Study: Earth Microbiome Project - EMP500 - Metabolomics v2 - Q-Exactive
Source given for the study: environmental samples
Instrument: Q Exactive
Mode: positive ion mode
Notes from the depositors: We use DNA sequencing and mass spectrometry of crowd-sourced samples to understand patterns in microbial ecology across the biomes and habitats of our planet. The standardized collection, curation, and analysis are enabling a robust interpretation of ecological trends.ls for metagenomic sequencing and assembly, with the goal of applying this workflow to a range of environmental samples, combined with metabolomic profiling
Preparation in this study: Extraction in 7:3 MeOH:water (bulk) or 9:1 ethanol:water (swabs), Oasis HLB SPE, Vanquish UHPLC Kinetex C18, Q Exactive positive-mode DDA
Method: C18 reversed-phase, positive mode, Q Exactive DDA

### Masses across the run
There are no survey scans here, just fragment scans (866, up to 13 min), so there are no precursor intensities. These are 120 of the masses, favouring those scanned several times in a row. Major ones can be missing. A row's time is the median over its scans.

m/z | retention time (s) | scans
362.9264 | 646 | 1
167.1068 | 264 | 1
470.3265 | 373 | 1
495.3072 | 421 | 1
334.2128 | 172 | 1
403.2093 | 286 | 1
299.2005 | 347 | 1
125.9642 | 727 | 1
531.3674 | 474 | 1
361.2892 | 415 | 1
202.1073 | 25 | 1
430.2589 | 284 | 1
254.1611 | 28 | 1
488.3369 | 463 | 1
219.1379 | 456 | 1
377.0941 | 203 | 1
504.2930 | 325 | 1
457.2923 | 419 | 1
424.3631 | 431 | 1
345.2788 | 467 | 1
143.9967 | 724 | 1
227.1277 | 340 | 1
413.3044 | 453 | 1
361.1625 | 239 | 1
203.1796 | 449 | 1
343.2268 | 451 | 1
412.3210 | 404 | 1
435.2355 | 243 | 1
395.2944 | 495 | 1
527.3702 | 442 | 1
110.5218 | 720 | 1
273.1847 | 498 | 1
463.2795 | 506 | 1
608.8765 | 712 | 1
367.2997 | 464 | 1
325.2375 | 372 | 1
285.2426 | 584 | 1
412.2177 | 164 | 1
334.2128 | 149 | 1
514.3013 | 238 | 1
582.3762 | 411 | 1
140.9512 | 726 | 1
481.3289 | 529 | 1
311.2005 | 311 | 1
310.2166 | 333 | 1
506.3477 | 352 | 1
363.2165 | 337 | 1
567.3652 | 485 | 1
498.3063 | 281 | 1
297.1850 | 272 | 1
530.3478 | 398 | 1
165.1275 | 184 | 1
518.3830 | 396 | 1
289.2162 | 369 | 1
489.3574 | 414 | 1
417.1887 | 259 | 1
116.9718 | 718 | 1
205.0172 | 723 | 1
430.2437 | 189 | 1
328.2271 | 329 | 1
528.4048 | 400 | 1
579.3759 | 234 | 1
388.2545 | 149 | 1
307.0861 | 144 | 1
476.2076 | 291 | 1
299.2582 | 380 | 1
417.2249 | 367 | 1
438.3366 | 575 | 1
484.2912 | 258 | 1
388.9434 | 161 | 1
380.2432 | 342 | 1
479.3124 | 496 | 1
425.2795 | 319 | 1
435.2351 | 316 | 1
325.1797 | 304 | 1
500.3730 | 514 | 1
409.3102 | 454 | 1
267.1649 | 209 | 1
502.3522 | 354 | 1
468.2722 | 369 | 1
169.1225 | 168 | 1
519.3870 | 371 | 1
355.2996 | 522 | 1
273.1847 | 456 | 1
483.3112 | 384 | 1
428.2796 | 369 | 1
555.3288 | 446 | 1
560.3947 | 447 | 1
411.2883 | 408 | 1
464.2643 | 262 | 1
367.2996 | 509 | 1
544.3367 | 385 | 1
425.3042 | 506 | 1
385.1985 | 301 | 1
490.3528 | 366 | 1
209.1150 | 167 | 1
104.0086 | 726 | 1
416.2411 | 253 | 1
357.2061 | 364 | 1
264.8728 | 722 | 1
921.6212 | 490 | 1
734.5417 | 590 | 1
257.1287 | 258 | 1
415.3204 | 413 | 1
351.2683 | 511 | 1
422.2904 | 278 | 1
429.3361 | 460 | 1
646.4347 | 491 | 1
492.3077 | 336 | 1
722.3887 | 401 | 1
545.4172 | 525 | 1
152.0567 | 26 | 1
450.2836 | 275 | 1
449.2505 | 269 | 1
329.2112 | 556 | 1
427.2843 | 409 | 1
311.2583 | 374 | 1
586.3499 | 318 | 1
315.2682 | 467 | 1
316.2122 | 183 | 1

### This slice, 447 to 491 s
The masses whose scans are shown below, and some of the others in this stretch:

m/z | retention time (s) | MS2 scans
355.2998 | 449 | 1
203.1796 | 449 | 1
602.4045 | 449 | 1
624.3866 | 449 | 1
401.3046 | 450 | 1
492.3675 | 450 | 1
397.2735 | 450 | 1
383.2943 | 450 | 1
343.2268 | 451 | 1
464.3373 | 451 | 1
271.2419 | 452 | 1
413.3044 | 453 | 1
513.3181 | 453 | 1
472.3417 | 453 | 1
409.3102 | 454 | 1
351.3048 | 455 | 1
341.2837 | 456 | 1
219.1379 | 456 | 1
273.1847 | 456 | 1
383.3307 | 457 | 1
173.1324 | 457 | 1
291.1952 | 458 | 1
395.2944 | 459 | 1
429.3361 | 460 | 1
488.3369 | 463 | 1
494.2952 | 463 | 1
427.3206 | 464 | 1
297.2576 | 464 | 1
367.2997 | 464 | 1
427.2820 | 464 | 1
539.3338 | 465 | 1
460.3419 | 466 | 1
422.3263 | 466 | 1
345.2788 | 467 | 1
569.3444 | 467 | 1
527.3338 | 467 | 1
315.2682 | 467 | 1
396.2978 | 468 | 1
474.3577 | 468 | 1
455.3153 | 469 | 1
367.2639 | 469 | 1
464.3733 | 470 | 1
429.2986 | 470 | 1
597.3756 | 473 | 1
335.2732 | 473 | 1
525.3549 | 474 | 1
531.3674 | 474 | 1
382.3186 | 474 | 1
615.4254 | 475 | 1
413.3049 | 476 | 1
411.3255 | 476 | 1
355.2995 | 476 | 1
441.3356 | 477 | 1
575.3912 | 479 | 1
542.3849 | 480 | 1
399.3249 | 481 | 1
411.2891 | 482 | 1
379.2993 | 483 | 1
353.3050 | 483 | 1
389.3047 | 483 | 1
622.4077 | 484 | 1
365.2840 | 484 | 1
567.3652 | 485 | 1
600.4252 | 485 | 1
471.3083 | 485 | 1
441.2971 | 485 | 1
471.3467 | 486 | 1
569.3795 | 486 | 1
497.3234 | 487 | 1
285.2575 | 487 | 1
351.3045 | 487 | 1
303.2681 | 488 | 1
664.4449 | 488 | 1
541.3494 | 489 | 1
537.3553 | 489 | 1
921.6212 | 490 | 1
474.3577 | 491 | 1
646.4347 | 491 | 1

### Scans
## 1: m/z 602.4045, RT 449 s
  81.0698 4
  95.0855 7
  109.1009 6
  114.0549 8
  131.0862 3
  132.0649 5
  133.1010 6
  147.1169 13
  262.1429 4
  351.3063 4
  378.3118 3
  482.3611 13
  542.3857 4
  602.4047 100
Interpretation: Likely formula C35H55NO7 ([M+H]+, ion C35H56NO7+). (p = 0.87).
Assigned peaks: 81.0698 C6H9+; 95.0855 C7H11+; 109.1009 C8H13+; 114.0549 C5H8NO2+; 131.0862 C10H11+; 132.0649 C5H10NO3+; 147.1169 C11H15+; 262.1429 C15H20NO3+; 378.3118 C24H42O3+•; 482.3611 C31H48NO3+; 542.3857 C33H52NO5+; 602.4047 C35H56NO7+ (precursor)

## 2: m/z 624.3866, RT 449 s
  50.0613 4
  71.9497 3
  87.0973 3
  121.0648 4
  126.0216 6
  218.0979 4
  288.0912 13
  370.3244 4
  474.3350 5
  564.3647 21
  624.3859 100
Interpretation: Appears at about the same time as scan 1, and the two masses fit one molecule, C35H55NO7, as [M+H]+ there and [M+Na]+ here. That would make the ion C35H55NNaO7+.
Assigned peaks: 121.0648 C8H9O+; 370.3244 C26H42O+•; 564.3647 C33H51NNaO5+; 624.3859 C35H55NNaO7+ (precursor)

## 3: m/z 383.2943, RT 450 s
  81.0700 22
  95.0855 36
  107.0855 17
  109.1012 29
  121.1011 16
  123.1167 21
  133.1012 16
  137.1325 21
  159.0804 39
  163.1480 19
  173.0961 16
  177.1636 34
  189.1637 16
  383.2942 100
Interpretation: Composition C26H39O2+; not identified further. (p = 1.00).
Assigned peaks: 81.0700 C6H9+; 95.0855 C7H11+; 107.0855 C8H11+; 109.1012 C8H13+; 123.1167 C9H15+; 137.1325 C10H17+; 159.0804 C11H11O+; 163.1480 C12H19+; 173.0961 C12H13O+; 177.1636 C13H21+; 189.1637 C14H21+; 383.2942 C26H39O2+ (precursor)

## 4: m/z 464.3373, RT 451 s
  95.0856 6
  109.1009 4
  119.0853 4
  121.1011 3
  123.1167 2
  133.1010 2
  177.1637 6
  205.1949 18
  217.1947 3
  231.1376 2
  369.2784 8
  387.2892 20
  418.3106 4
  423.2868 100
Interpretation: Likely formula C27H42O5 ([M+NH4]+, ion C27H46NO5+). Much of the strong signal is not assigned to this ion.

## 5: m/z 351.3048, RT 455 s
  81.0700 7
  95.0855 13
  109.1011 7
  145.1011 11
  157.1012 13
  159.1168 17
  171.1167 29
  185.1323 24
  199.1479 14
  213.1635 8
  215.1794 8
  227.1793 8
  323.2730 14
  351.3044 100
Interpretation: Tentative composition C26H39+. (p = 0.83).
Assigned peaks: 81.0700 C6H9+; 95.0855 C7H11+; 109.1011 C8H13+; 145.1011 C11H13+; 157.1012 C12H13+; 159.1168 C12H15+; 171.1167 C13H15+; 185.1323 C14H17+; 199.1479 C15H19+; 213.1635 C16H21+; 215.1794 C16H23+; 227.1793 C17H23+; 323.2730 C24H35+; 351.3044 C26H39+ (precursor)

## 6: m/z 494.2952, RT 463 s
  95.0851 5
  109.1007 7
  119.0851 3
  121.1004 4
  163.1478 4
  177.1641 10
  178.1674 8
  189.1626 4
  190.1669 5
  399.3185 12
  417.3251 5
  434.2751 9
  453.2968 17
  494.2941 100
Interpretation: Neutral losses: C2H4O2 to 434.2751. Small ions: 163.1478 C12H19+, 119.0851 C9H11+, 109.1007 C8H13+, 95.0851 C7H11+.

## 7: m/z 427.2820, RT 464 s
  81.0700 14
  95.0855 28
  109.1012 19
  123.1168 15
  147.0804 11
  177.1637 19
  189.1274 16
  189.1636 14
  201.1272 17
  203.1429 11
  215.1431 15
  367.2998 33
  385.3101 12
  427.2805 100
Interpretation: Composition C25H40NaO4+; not identified further. Another ion of the same compound would help confirm this. (p = 0.95).
Assigned peaks: 81.0700 C6H9+; 95.0855 C7H11+; 109.1012 C8H13+; 123.1168 C9H15+; 147.0804 C10H11O+; 177.1637 C13H21+; 189.1274 C13H17O+; 189.1636 C14H21+; 201.1272 C14H17O+; 203.1429 C14H19O+; 215.1431 C15H19O+; 427.2805 C25H40NaO4+ (precursor)

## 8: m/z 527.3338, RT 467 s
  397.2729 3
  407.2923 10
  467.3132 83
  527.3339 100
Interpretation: Likely formula C30H48O6 ([M+Na]+, ion C30H48NaO6+). (p = 0.99).
Ranked candidates for C30H48O6 [M+Na]+: CC(=O)OCCCC(C)C1CCC2C3CC(OC(C)=O)C4CC(OC(C)=O)CCC4(C)C3CCC12C, p=0.15; CCOC(=O)CCC(C)C1CCC2C3CC(OC(C)=O)C4CC(OC(C)=O)CCC4(C)C3CCC12C, p=0.12; CCOC(=O)CCC(C)C1CCC2C3C(OC(C)=O)CC4CC(OC(C)=O)CCC4(C)C3CCC12C, p=0.04; not listed, p=0.69
Assigned peaks: 407.2923 C26H40NaO2+; 467.3132 C28H44NaO4+; 527.3339 C30H48NaO6+ (precursor)

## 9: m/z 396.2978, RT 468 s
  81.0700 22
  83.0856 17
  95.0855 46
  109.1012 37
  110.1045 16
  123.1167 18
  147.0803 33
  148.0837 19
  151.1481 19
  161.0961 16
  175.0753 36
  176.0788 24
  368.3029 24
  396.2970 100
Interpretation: Neutral losses: CO to 368.3029. Small ions: 151.1481 C11H19+, 123.1167 C9H15+, 109.1012 C8H13+, 95.0855 C7H11+, 83.0856 C6H11+, 81.0700 C6H9+.

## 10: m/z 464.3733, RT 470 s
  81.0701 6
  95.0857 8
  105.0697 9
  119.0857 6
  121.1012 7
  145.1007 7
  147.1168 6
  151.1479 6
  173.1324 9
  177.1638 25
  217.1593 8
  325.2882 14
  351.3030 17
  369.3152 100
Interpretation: [M+NH4]+ of C28H46O4; a weak lead is CCC1(C)CCCC2(C)C1CCC1(C)C3CC(O)C(C(C)=O)CC3(C)C(OC(C)=O)CC21 or something close to it. (p = 0.51).
Ranked candidates for C28H46O4 [M+NH4]+: CCC1(C)CCCC2(C)C1CCC1(C)C3CC(O)C(C(C)=O)CC3(C)C(OC(C)=O)CC21, p=0.26; not listed, p=0.74
Assigned peaks: 81.0701 C6H9+; 95.0857 C7H11+; 105.0697 C8H9+; 119.0857 C9H11+; 145.1007 C11H13+; 147.1168 C11H15+; 151.1479 C11H19+; 173.1324 C13H17+; 177.1638 C13H21+; 217.1593 C15H21O+; 369.3152 C26H41O+

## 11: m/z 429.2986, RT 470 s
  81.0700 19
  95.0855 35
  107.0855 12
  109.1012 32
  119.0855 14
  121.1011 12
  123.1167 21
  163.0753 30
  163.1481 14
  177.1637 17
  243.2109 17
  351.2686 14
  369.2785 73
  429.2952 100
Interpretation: Formula candidates: C27H41O4+ 0.47. Neutral losses: C2H4O2 to 369.2785. Small ions: 163.1481 C12H19+, 123.1167 C9H15+, 119.0855 C9H11+, 109.1012 C8H13+, 107.0855 C8H11+, 95.0855 C7H11+, 81.0700 C6H9+.

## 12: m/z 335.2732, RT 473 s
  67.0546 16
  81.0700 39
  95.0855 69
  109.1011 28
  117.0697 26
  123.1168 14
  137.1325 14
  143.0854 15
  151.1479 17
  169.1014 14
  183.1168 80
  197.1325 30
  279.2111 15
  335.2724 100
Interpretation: Tentative composition C25H35+. (p = 0.56).
Assigned peaks: 67.0546 C5H7+; 81.0700 C6H9+; 95.0855 C7H11+; 109.1011 C8H13+; 117.0697 C9H9+; 123.1168 C9H15+; 137.1325 C10H17+; 143.0854 C11H11+; 151.1479 C11H19+; 169.1014 C13H13+; 183.1168 C14H15+; 197.1325 C15H17+; 279.2111 C21H27+; 335.2724 C25H35+ (precursor)

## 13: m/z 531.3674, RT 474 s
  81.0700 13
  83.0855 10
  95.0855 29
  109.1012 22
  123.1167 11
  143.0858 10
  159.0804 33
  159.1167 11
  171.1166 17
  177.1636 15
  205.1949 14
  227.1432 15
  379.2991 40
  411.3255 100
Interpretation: Likely formula C32H50O6 ([M+H]+, ion C32H51O6+). (p = 0.76).
Ranked candidates for C32H50O6 [M+H]+: CCC1(C)CCCC2(C)C1CCC1(C)C2CC(OC(C)=O)C2(C)C(C(C)=O)C(C(C)=O)C(OC(C)=O)CC12 (in silico), p=0.06; CCC(=O)OC1CC2C3(C)CCC4C(C)(CC)CCCC4(C)C3CC(OC(C)=O)C2(C)C(C=O)C1C(C)=O, p=0.04; not listed, p=0.90
Assigned peaks: 81.0700 C6H9+; 83.0855 C6H11+; 95.0855 C7H11+; 109.1012 C8H13+; 123.1167 C9H15+; 143.0858 C11H11+; 159.0804 C11H11O+; 159.1167 C12H15+; 171.1166 C13H15+; 177.1636 C13H21+; 205.1949 C15H25+; 227.1432 C16H19O+; 379.2991 C27H39O+; 411.3255 C28H43O2+

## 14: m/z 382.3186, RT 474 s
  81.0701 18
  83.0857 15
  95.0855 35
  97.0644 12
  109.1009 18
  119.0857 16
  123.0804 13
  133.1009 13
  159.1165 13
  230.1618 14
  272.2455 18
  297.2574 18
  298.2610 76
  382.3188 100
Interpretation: Tentative composition C27H41O+. What was isolated is the M+1 isotope of that ion. (p = 0.65)

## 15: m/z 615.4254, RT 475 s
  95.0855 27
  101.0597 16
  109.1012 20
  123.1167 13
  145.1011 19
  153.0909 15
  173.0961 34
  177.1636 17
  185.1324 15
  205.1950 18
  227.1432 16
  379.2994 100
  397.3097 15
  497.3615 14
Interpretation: Likely formula C37H58O7 ([M+H]+, ion C37H59O7+). (p = 0.81).
Assigned peaks: 95.0855 C7H11+; 101.0597 C5H9O2+; 109.1012 C8H13+; 123.1167 C9H15+; 145.1011 C11H13+; 153.0909 C9H13O2+; 173.0961 C12H13O+; 177.1636 C13H21+; 185.1324 C14H17+; 205.1950 C15H25+; 227.1432 C16H19O+; 379.2994 C27H39O+; 397.3097 C27H41O2+; 497.3615 C32H49O4+

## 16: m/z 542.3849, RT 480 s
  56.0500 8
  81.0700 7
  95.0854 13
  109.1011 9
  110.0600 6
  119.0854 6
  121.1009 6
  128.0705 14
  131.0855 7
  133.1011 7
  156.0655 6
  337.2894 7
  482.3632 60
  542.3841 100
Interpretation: Formula candidates: C33H52NO5+ 0.70. Assuming C33H52NO5+: assigned product ions: 482.3632 C31H48NO3+, 337.2894 C25H37+, 156.0655 C7H10NO3+, 131.0855 C10H11+, 119.0854 C9H11+, 109.1011 C8H13+, 95.0854 C7H11+, 81.0700 C6H9+. Neutral losses: C2H4O2 to 482.3632.

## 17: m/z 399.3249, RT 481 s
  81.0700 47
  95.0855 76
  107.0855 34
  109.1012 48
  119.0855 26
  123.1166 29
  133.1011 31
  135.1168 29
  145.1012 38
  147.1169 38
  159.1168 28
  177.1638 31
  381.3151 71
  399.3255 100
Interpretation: Composition C27H43O2+; not identified further. (p = 0.95).
Assigned peaks: 81.0700 C6H9+; 95.0855 C7H11+; 107.0855 C8H11+; 109.1012 C8H13+; 119.0855 C9H11+; 123.1166 C9H15+; 135.1168 C10H15+; 145.1012 C11H13+; 147.1169 C11H15+; 159.1168 C12H15+; 177.1638 C13H21+; 381.3151 C27H41O+; 399.3255 C27H43O2+ (precursor)

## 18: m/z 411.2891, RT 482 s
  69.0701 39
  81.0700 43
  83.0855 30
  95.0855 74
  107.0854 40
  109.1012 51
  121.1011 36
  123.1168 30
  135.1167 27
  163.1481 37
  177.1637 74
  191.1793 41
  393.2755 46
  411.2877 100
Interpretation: Level 3: related to the [M+H-H2O]+ ion of enoxolone, CC1(C(=O)O)CCC2(C)CCC3(C)C(=CC(=O)C4C5(C)CCC(O)C(C)(C)C5CCC43C)C2C1, with -C3H6 (-42.0470 Da). Ion formula C27H39O3+. The formula is firmer than the structure.
Assigned peaks: 69.0701 C5H9+; 81.0700 C6H9+; 83.0855 C6H11+; 95.0855 C7H11+; 107.0854 C8H11+; 109.1012 C8H13+; 123.1168 C9H15+; 135.1167 C10H15+; 163.1481 C12H19+; 411.2877 C27H39O3+ (precursor)

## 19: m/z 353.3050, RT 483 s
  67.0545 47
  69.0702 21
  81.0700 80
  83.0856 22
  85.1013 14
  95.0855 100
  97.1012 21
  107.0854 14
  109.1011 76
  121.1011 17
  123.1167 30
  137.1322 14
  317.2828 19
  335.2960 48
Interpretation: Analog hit: FA 18:2;O | [M+H]+ | delta +56.0626 | +C4H8. Formula C22H40O3, [M+H]+. Probably C4H8 more (longer chain); the site is not known. Treat the relationship as a lead only.
Assigned peaks: 67.0545 C5H7+; 69.0702 C5H9+; 81.0700 C6H9+; 83.0856 C6H11+; 85.1013 C6H13+; 95.0855 C7H11+; 97.1012 C7H13+; 107.0854 C8H11+; 109.1011 C8H13+; 123.1167 C9H15+; 137.1322 C10H17+; 317.2828 C22H37O+

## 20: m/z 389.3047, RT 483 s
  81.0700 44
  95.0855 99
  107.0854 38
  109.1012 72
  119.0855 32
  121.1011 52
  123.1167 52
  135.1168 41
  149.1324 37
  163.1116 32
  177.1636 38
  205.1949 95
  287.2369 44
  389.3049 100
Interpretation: Composition C25H41O3+; not identified further. (p = 0.99).
Assigned peaks: 81.0700 C6H9+; 95.0855 C7H11+; 107.0854 C8H11+; 109.1012 C8H13+; 119.0855 C9H11+; 123.1167 C9H15+; 135.1168 C10H15+; 149.1324 C11H17+; 163.1116 C11H15O+; 177.1636 C13H21+; 205.1949 C15H25+; 287.2369 C20H31O+; 389.3049 C25H41O3+ (precursor)

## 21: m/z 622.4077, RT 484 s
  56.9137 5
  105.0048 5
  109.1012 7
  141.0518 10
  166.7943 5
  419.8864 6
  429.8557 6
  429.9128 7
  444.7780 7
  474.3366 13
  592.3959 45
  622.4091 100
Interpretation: Composition C36H57NNaO6+; not identified further. Another ion of the same compound would help confirm this. (p = 0.96).
Assigned peaks: 109.1012 C8H13+; 141.0518 C5H10NaO3+; 592.3959 C35H55NNaO5+; 622.4091 C36H57NNaO6+ (precursor)

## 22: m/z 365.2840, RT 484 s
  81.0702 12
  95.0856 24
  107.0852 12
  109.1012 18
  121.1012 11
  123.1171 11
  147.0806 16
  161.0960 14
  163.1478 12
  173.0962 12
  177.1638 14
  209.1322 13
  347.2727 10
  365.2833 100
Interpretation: Composition C26H37O+; not identified further. (p = 0.99).
Assigned peaks: 81.0702 C6H9+; 95.0856 C7H11+; 107.0852 C8H11+; 109.1012 C8H13+; 123.1171 C9H15+; 147.0806 C10H11O+; 161.0960 C11H13O+; 163.1478 C12H19+; 173.0962 C12H13O+; 177.1638 C13H21+; 209.1322 C16H17+; 347.2727 C26H35+; 365.2833 C26H37O+ (precursor)

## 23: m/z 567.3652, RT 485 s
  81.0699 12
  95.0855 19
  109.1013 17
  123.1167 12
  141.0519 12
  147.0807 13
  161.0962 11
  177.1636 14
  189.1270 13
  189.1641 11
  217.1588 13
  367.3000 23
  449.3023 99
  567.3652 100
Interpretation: Likely formula C33H52O6 ([M+Na]+, ion C33H52NaO6+). (p = 1.00).
Assigned peaks: 81.0699 C6H9+; 95.0855 C7H11+; 109.1013 C8H13+; 123.1167 C9H15+; 141.0519 C5H10NaO3+; 147.0807 C10H11O+; 161.0962 C11H13O+; 177.1636 C13H21+; 189.1270 C13H17O+; 189.1641 C14H21+; 217.1588 C15H21O+; 367.3000 C26H39O+; 449.3023 C28H42NaO3+; 567.3652 C33H52NaO6+ (precursor)

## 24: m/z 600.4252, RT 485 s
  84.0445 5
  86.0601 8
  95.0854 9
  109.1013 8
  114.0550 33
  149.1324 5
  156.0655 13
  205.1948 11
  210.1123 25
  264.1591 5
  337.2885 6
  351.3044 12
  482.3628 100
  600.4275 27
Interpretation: Composition C36H58NO6+; not identified further. (p = 0.98).
Assigned peaks: 84.0445 C4H6NO+; 86.0601 C4H8NO+; 95.0854 C7H11+; 109.1013 C8H13+; 114.0550 C5H8NO2+; 149.1324 C11H17+; 156.0655 C7H10NO3+; 205.1948 C15H25+; 210.1123 C11H16NO3+; 264.1591 C15H22NO3+; 337.2885 C25H37+; 351.3044 C26H39+; 482.3628 C31H48NO3+; 600.4275 C36H58NO6+ (precursor)

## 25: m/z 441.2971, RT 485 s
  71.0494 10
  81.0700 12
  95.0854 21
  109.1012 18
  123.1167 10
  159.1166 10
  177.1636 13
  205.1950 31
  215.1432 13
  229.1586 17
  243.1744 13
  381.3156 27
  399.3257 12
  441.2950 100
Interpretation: Small ions: 159.1166 C12H15+, 123.1167 C9H15+, 109.1012 C8H13+, 95.0854 C7H11+, 81.0700 C6H9+, 71.0494 C4H7O+.

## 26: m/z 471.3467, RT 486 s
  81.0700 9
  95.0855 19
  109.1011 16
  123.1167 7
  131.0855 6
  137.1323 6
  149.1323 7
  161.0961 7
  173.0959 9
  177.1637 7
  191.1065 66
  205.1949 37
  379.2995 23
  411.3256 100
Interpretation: Composition C30H47O4+; not identified further. (p = 1.00).
Assigned peaks: 81.0700 C6H9+; 95.0855 C7H11+; 109.1011 C8H13+; 123.1167 C9H15+; 131.0855 C10H11+; 137.1323 C10H17+; 149.1323 C11H17+; 161.0961 C11H13O+; 173.0959 C12H13O+; 177.1637 C13H21+; 191.1065 C12H15O2+; 205.1949 C15H25+; 379.2995 C27H39O+; 411.3256 C28H43O2+

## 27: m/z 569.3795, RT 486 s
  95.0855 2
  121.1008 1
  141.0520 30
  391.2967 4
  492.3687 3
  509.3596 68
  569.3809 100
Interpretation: Likely formula C33H54O6 ([M+Na]+, ion C33H54NaO6+). (p = 1.00).
Assigned peaks: 141.0520 C5H10NaO3+; 391.2967 C26H40NaO+; 509.3596 C31H50NaO4+; 569.3809 C33H54NaO6+ (precursor)

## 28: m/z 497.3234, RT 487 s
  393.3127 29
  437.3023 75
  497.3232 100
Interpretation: Likely formula C29H46O5 ([M+Na]+, ion C29H46NaO5+). (p = 0.99).
Assigned peaks: 393.3127 C26H42NaO+; 437.3023 C27H42NaO3+; 497.3232 C29H46NaO5+ (precursor)

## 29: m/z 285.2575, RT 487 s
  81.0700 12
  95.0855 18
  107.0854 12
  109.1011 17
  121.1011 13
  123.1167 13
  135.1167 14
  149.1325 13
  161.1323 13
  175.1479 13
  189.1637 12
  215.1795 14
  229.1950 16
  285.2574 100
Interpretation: Composition C21H33+; not identified further. (p = 1.00).
Assigned peaks: 81.0700 C6H9+; 95.0855 C7H11+; 107.0854 C8H11+; 109.1011 C8H13+; 123.1167 C9H15+; 135.1167 C10H15+; 149.1325 C11H17+; 161.1323 C12H17+; 175.1479 C13H19+; 189.1637 C14H21+; 215.1795 C16H23+; 229.1950 C17H25+; 285.2574 C21H33+ (precursor)

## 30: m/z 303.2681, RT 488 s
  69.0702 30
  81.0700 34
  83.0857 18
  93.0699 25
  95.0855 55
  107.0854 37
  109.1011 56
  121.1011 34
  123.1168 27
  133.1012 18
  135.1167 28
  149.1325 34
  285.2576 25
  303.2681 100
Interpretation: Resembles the [M+H-H2O]+ spectrum of FA 20:3 (m/z 289.2526); the precursor differs by +CH2. Ion formula C21H35O+. Likely change: one more CH2 (methylated form or homolog). The formula is firmer than the structure.
Assigned peaks: 69.0702 C5H9+; 81.0700 C6H9+; 83.0857 C6H11+; 93.0699 C7H9+; 95.0855 C7H11+; 107.0854 C8H11+; 109.1011 C8H13+; 123.1168 C9H15+; 135.1167 C10H15+; 149.1325 C11H17+; 285.2576 C21H33+; 303.2681 C21H35O+ (precursor)

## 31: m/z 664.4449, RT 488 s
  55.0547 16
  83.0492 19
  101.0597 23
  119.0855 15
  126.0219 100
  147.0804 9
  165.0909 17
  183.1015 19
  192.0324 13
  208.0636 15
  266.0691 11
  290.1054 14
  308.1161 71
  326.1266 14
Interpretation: Small ions: 119.0855 C9H11+, 101.0597 C5H9O2+, 83.0492 C5H7O+, 55.0547 C4H7+.

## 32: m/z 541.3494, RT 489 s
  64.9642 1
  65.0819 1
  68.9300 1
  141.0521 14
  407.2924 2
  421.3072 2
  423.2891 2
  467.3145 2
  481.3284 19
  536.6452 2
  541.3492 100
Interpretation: Likely formula C31H50O6 ([M+Na]+, ion C31H50NaO6+). (p = 0.98).
Ranked candidates for C31H50O6 [M+Na]+: CCC1C(OC(C)=O)C2C3CCC(C(C)C(=O)OC(=O)OCC(C)C)C3(C)CCC2C2(C)CCCCC12, p=0.32; CCC1C(OC(C)=O)C2C3CCC(C(C)CCC(=O)OC)C3(C)CCC2C2(C)CCC(OC(C)=O)CC12, p=0.06; not listed, p=0.62
Assigned peaks: 141.0521 C5H10NaO3+; 407.2924 C26H40NaO2+; 421.3072 C27H42NaO2+; 423.2891 C28H39O3+; 481.3284 C29H46NaO4+; 541.3492 C31H50NaO6+ (precursor)

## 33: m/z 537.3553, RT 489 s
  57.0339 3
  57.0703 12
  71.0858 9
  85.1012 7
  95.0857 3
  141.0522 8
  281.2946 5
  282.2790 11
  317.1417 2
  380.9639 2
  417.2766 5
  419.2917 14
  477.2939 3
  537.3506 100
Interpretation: Small ions: 95.0857 C7H11+, 85.1012 C6H13+, 71.0858 C5H11+, 57.0703 C4H9+, 57.0339 C3H5O+.

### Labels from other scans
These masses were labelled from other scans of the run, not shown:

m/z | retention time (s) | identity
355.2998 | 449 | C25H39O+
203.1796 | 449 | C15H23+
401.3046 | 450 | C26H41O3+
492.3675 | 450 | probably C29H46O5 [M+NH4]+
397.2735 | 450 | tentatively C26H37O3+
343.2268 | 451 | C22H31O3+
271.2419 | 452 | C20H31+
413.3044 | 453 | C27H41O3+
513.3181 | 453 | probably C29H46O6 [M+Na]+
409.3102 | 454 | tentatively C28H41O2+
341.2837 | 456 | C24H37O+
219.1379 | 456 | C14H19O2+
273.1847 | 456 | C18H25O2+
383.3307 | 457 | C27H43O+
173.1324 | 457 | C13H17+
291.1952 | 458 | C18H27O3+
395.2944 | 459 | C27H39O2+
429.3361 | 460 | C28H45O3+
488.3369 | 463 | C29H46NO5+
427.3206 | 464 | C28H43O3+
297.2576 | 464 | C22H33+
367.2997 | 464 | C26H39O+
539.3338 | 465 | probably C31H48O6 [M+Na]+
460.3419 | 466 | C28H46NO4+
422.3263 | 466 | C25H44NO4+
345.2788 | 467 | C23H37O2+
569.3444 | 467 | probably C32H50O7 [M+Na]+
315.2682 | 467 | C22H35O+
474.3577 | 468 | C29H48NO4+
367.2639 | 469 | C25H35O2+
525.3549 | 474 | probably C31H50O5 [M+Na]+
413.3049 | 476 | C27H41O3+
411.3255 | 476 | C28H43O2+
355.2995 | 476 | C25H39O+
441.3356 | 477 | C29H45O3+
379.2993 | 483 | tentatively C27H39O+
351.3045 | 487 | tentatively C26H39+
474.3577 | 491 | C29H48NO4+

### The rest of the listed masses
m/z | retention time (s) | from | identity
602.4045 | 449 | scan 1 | probably C35H55NO7 [M+H]+
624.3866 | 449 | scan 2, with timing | probably [M+Na]+ of the molecule that gives 602.4045 (C35H55NO7)
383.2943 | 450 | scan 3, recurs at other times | C26H39O2+ (perhaps background, or a peak's tail)
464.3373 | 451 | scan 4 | probably C27H42O5 [M+NH4]+ (the spectrum may be mixed)
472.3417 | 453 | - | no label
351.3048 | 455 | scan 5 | tentatively C26H39+
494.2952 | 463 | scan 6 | no label
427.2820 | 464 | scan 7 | probably C25H40NaO4+
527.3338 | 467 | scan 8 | probably C30H48O6 [M+Na]+
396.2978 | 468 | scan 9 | no label
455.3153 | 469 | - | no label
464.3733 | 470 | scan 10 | tentatively CCC1(C)CCCC2(C)C1CCC1(C)C3CC(O)C(C(C)=O)CC3(C)C(OC(C)=O)CC21 or an isomer, C28H46O4 [M+NH4]+
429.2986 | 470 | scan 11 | no label
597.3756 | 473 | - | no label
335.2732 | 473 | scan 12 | tentatively C25H35+
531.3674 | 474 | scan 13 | probably C32H50O6 [M+H]+
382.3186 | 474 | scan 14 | perhaps an isotope peak of C27H41O+
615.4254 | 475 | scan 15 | probably C37H58O7 [M+H]+
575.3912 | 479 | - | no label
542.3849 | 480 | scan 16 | no label
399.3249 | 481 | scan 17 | C27H43O2+
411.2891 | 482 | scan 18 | C27H39O3+
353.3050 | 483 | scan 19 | probably C22H40O3 [M+H]+
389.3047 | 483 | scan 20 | C25H41O3+
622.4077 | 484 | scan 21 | probably C36H57NNaO6+
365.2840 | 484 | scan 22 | C26H37O+
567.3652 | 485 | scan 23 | probably C33H52O6 [M+Na]+
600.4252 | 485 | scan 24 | C36H58NO6+
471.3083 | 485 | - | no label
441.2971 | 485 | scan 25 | no label
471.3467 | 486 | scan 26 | C30H47O4+
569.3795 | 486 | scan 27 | probably C33H54O6 [M+Na]+
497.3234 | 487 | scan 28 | probably C29H46O5 [M+Na]+
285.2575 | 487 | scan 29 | C21H33+
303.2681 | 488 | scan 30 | C21H35O+
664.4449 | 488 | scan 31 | no label
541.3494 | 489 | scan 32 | probably C31H50O6 [M+Na]+
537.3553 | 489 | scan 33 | no label
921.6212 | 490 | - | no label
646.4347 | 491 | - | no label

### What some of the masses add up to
- At 449 s, 2 masses probably come from one molecule, C35H55NO7: 602.4045 [M+H]+ and 624.3866 [M+Na]+.